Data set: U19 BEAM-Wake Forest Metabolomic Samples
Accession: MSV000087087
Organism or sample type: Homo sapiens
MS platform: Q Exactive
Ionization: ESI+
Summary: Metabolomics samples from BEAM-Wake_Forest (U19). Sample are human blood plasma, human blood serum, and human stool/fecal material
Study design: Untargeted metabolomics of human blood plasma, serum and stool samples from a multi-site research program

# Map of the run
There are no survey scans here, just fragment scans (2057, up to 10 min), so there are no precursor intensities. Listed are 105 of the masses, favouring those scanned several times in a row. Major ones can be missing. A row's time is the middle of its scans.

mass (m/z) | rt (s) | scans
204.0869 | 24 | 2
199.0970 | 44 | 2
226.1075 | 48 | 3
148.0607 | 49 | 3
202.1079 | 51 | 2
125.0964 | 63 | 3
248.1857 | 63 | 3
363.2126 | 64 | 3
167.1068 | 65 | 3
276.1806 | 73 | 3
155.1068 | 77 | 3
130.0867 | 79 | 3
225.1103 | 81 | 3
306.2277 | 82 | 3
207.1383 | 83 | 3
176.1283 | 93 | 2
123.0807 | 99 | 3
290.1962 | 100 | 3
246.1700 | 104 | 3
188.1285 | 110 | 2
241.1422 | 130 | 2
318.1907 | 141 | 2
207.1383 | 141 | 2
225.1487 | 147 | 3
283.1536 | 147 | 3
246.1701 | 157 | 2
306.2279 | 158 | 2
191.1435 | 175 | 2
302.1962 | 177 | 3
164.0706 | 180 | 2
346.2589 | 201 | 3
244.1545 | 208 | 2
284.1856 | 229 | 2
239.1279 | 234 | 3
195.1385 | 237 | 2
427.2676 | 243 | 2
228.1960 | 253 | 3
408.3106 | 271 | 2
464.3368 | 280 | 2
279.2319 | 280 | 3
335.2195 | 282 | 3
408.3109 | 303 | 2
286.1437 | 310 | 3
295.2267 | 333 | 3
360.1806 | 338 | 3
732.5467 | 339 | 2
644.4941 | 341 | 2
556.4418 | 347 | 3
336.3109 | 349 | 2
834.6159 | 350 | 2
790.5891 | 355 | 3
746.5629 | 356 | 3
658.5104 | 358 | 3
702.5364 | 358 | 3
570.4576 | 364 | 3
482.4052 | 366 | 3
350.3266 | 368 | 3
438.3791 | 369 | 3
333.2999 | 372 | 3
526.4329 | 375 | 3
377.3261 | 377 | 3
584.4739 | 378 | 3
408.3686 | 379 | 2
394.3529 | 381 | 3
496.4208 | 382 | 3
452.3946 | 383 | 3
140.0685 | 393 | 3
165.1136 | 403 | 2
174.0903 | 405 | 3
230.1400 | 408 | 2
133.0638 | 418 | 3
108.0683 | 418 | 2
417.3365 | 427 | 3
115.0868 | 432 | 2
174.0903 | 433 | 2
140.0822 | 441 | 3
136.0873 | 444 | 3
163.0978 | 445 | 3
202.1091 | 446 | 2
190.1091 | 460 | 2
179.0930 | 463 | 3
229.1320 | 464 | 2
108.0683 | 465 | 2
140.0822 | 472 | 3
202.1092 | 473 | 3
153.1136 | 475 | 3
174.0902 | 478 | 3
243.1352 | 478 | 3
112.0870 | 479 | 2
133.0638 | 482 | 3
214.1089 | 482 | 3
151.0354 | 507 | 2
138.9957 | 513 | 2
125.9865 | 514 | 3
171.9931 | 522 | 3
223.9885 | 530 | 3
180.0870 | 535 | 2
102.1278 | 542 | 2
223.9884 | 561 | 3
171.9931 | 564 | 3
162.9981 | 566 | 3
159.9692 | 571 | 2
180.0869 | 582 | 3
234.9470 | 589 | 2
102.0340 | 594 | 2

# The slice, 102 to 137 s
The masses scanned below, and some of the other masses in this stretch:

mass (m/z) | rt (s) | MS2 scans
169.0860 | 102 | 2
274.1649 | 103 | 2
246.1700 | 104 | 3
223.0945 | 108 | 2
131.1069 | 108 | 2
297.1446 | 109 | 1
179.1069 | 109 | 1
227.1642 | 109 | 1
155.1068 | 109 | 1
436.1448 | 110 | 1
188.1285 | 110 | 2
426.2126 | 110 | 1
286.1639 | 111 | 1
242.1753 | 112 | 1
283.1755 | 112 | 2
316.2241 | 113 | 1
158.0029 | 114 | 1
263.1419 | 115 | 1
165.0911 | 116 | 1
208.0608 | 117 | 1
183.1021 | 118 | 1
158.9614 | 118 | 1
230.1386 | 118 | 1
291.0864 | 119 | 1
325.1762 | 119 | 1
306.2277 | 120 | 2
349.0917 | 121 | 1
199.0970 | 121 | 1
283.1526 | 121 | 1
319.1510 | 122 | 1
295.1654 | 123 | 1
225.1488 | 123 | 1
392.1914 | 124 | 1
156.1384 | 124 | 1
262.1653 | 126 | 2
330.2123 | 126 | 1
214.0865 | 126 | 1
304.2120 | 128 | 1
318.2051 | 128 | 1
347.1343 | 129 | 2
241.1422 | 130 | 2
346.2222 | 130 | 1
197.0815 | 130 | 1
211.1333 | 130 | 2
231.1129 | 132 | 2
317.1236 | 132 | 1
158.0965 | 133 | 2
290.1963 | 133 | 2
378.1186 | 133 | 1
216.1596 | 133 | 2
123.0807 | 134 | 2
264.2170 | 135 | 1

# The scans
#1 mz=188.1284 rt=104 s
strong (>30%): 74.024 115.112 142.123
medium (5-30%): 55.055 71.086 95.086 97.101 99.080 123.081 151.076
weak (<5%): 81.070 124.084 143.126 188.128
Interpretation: Fragment formulas: 142.123 C8H16NO+, 123.081 C8H11O+, 115.112 C7H15O+, 99.080 C6H11O+, 74.024 C2H4NO2+, 71.086 C5H11+. Likely 2-amino-4-oxononanoic acid, CCCCCC(=O)CC(N)C(=O)O (C9H17NO3, [M+H]+). (p = 0.70).
Ranked candidates for C9H17NO3 [M+H]+:
0.70 2-amino-4-oxononanoic acid, CCCCCC(=O)CC(N)C(=O)O
0.30 not listed

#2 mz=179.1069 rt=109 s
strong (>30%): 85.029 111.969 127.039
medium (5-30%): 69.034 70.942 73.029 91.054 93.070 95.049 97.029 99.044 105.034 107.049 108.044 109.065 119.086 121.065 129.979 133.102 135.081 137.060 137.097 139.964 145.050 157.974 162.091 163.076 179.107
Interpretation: Losses from the precursor: CH2O2 to 133.102, C2H4O2 to 119.086. Low-mass fragments fit 135.081 C9H11O+, 97.029 C5H5O2+, 85.029 C4H5O2+, 73.029 C3H5O2+, 69.034 C4H5O+.

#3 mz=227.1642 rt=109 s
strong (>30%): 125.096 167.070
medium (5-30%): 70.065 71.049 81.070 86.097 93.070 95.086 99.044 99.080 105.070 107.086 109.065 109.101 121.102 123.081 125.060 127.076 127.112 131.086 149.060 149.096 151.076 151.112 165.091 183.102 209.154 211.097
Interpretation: Assigned ions: 125.096 C8H13O+, 123.081 C8H11O+, 109.101 C8H13+. Ion C13H23O3+, likely [M+H]+ of C13H22O3; structure open. (p = 0.96)

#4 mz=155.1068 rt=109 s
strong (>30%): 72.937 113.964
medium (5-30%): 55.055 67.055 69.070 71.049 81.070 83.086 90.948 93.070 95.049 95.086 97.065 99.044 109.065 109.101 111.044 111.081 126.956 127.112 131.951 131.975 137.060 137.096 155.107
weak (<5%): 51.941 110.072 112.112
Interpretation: Fragments: 99.044 C5H7O2+, 97.065 C6H9O+, 95.086 C7H11+. Ion C9H15O2+, likely [M+H]+ of C9H14O2; structure open.

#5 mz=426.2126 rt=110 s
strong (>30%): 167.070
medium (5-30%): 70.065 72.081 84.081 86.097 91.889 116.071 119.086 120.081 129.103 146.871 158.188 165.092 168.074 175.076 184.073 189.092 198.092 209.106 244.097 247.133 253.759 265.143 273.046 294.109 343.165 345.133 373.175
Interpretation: Peaks explained: 265.143 C15H21O4+, 167.070 C9H11O3+. Ion formula probably C21H32NO8+. (p = 0.80)

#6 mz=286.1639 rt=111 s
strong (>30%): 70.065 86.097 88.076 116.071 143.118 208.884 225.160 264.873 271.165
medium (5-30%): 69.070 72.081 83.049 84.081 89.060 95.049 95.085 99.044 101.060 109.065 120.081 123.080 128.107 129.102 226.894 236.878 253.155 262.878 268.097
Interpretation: Low-mass fragments fit 143.118 C7H15N2O+, 116.071 C5H10NO2+, 88.076 C4H10NO+, 86.097 C5H12N+, 70.065 C4H8N+. Possible markers: 86.097 (leucine or isoleucine immonium), 70.065 (proline immonium).

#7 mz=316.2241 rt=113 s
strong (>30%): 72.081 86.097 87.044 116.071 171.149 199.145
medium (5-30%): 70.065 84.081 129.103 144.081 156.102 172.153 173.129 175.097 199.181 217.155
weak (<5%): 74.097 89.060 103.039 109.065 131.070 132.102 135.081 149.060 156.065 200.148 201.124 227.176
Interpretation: Peaks explained: 199.145 C10H19N2O2+, 171.149 C9H19N2O+, 116.071 C5H10NO2+, 87.044 C4H7O2+, 86.097 C5H12N+, 72.081 C4H10N+. [M+H]+ of C15H29N3O4; a weak lead is CC(C)C(N)C(=O)NC(C(=O)NC(C(=O)O)C(C)C)C(C)C or something close to it. (p = 0.68) Class: Polypeptides.

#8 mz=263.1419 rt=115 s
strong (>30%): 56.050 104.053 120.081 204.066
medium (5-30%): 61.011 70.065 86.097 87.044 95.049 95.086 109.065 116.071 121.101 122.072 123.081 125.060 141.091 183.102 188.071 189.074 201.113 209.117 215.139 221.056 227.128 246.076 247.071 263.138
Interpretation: Assigned product ions: 141.091 C8H13O2+, 120.081 C8H10N+, 116.071 C5H10NO2+, 104.053 C4H10NS+, 86.097 C5H12N+, 56.050 C3H6N+. Ion formula probably C11H23N2O3S+. (p = 0.58).
Ranked candidates for C11H22N2O3S [M+H]+:
0.20 methionylisoleucine, CCC(C)C(NC(=O)C(N)CCSC)C(=O)O
0.09 Met-Leu, CSCCC(N)C(=O)NC(CC(C)C)C(=O)O
0.71 not listed

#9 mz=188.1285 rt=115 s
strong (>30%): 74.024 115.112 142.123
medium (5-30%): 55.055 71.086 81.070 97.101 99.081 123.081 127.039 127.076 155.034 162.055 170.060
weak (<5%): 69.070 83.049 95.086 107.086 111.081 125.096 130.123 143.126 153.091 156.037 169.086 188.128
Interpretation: Peaks explained: 142.123 C8H16NO+, 115.112 C7H15O+, 74.024 C2H4NO2+. [M+H]+ of C9H17NO3; best candidate, uncertain: 2-amino-4-oxononanoic acid, CCCCCC(=O)CC(N)C(=O)O. (p = 0.68). Class: Carboxylic acids and derivatives.
Ranked candidates for C9H17NO3 [M+H]+:
0.68 2-amino-4-oxononanoic acid, CCCCCC(=O)CC(N)C(=O)O
0.32 not listed

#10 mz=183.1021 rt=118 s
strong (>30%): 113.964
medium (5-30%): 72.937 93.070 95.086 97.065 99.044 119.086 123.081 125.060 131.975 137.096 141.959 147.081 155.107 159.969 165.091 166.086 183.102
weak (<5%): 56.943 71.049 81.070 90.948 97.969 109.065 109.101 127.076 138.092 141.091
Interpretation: Peaks explained: 165.091 C10H13O2+, 137.096 C9H13O+, 125.060 C7H9O2+, 123.081 C8H11O+, 99.044 C5H7O2+, 95.086 C7H11+. Ion C10H15O3+, likely [M+H]+ of C10H14O3; structure open. Some main peaks are unassigned, so the spectrum may be mixed.

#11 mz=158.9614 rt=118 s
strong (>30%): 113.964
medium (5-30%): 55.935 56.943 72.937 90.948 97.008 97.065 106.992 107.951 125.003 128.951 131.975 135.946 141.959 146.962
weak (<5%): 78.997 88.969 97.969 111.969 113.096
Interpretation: Reads as salt cluster ion. (p = 0.80)

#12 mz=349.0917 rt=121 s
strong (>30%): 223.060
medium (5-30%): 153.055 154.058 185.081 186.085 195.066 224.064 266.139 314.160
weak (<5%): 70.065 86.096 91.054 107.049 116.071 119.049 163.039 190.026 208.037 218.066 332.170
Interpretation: Fragments: 223.060 C11H11O5+, 195.066 C10H11O4+, 185.081 C9H13O4+, 163.039 C9H7O3+, 153.055 C8H9O3+, 119.049 C8H7O+. Ion C17H17O8+, likely [M+H]+ of C17H16O8; structure open. (p = 0.74)

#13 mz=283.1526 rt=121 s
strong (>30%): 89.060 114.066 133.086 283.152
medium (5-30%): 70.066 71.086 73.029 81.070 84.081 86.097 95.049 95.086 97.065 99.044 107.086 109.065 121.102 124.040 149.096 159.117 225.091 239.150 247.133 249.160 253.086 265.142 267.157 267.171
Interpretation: Losses from the precursor: H2O to 265.142, 2 H2O to 247.133. Low-mass fragments fit 133.086 C6H13O3+, 114.066 C4H8N3O+, 99.044 C5H7O2+, 95.086 C7H11+, 89.060 C4H9O2+. Possible markers: 133.086 (polyethylene glycol unit), 89.060 (polyethylene glycol unit).

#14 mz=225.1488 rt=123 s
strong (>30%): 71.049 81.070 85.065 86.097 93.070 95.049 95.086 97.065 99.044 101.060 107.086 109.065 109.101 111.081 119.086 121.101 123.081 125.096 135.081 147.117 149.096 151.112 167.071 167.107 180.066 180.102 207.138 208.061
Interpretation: Losses from the precursor: H2O to 207.138. Low-mass fragments fit 149.096 C10H13O+, 123.081 C8H11O+, 109.101 C8H13+, 99.044 C5H7O2+, 85.065 C5H9O+.

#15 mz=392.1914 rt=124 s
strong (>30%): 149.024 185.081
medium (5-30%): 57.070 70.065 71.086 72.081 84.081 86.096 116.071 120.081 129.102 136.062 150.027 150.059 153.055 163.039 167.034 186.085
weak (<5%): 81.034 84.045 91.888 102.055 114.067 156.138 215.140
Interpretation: Fragment formulas: 185.081 C9H13O4+, 153.055 C8H9O3+, 149.024 C8H5O3+, 71.086 C5H11+. Ion C17H30NO9+, likely [M+NH4]+ of C17H26O9; structure open. (p = 0.80)

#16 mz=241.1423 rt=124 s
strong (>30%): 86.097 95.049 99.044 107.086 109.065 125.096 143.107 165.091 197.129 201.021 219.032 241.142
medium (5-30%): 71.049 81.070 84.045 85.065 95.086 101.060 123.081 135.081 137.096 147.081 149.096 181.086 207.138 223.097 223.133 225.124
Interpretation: Low-mass fragments fit 143.107 C8H15O2+, 109.065 C7H9O+, 99.044 C5H7O2+, 95.049 C6H7O+, 86.097 C5H12N+. Possible markers: 86.097 (leucine or isoleucine immonium).

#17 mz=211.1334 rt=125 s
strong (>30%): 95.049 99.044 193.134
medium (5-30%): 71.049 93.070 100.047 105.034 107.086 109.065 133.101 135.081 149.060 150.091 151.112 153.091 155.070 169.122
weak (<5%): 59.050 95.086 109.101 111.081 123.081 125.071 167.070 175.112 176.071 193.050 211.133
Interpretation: Assigned product ions: 109.065 C7H9O+, 99.044 C5H7O2+, 95.049 C6H7O+. Ion C12H19O3+, likely [M+H]+ of C12H18O3; structure open. (p = 0.89)

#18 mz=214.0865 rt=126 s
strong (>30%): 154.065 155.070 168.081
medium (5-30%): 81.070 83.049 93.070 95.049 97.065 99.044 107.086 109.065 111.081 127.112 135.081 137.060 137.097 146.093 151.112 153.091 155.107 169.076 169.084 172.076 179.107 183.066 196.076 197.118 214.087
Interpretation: Ion C13H12NO2+, likely [M+H]+ of C13H11NO2; structure open.

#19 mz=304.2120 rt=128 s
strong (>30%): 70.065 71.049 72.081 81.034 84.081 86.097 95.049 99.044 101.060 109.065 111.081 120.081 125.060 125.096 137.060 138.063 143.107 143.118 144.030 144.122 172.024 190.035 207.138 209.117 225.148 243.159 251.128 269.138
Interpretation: Ion formula probably C15H30NO5+. A better scan would help confirm this. (p = 0.88)

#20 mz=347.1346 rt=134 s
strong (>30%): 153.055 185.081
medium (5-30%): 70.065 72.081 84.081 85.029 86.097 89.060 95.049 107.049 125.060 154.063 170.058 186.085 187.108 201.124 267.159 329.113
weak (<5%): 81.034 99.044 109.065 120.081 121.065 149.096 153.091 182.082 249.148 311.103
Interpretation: Losses from the precursor: C6H10O5 to 185.081. Low-mass fragments fit 153.055 C8H9O3+, 125.060 C7H9O2+, 86.097 C5H12N+, 72.081 C4H10N+, 70.065 C4H8N+. Possible markers: 86.097 (leucine or isoleucine immonium).

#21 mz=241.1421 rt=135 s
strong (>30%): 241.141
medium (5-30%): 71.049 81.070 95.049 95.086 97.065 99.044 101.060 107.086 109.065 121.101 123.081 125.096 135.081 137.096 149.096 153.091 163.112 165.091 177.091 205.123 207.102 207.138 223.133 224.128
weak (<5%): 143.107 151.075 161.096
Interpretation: Losses from the precursor: H2O to 223.133. Low-mass fragments fit 137.096 C9H13O+, 123.081 C8H11O+, 109.065 C7H9O+, 99.044 C5H7O2+, 95.049 C6H7O+.

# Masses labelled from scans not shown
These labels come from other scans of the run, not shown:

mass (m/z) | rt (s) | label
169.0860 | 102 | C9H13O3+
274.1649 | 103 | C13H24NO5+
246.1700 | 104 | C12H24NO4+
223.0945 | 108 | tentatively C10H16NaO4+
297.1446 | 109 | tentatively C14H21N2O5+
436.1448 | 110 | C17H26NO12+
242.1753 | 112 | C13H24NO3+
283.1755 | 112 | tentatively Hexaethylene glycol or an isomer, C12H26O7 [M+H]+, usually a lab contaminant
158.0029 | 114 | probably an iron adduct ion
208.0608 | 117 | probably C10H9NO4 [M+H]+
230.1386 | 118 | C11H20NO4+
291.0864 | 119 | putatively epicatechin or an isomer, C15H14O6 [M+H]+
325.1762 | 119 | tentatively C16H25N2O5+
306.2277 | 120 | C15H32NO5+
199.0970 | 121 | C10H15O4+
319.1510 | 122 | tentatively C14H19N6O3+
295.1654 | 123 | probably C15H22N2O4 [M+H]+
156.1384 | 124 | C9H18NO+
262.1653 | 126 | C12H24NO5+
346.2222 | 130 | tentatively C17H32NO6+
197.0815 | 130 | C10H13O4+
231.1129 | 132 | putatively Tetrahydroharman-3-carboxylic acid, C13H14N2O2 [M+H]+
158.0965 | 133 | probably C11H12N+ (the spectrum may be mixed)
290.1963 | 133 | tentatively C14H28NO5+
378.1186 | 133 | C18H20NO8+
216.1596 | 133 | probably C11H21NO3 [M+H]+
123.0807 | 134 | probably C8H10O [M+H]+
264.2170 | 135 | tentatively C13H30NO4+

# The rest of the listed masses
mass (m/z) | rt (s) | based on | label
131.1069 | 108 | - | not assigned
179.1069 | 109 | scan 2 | not assigned
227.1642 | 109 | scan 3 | probably C13H22O3 [M+H]+
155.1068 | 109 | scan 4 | probably C9H14O2 [M+H]+
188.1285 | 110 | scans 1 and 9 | likely 2-amino-4-oxononanoic acid, C9H17NO3 [M+H]+
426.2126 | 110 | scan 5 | tentatively C21H32NO8+
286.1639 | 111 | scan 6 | not assigned
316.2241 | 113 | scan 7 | tentatively CC(C)C(N)C(=O)NC(C(=O)NC(C(=O)O)C(C)C)C(C)C or an isomer, C15H29N3O4 [M+H]+
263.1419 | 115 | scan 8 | tentatively C11H23N2O3S+
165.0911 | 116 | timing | probably [M+H-H2O]+ of the molecule that gives 183.1021 (C10H14O3)
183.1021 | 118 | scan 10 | probably C10H14O3 [M+H]+ (the spectrum may be mixed)
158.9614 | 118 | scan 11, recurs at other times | probably a salt cluster ion (perhaps background, or a peak's tail)
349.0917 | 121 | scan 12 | probably C17H16O8 [M+H]+
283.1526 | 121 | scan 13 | not assigned
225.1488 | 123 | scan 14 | not assigned
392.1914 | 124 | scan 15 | probably C17H26O9 [M+NH4]+
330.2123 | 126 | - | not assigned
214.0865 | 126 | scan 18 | probably C13H11NO2 [M+H]+
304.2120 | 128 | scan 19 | tentatively C15H30NO5+
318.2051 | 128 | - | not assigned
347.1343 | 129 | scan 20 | not assigned
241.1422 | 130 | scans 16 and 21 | not assigned
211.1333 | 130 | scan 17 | probably C12H18O3 [M+H]+
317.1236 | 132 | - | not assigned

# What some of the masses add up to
- At 118 s, 2 masses probably come from one molecule, C10H14O3: 183.1021 [M+H]+ and 165.0911 [M+H-H2O]+.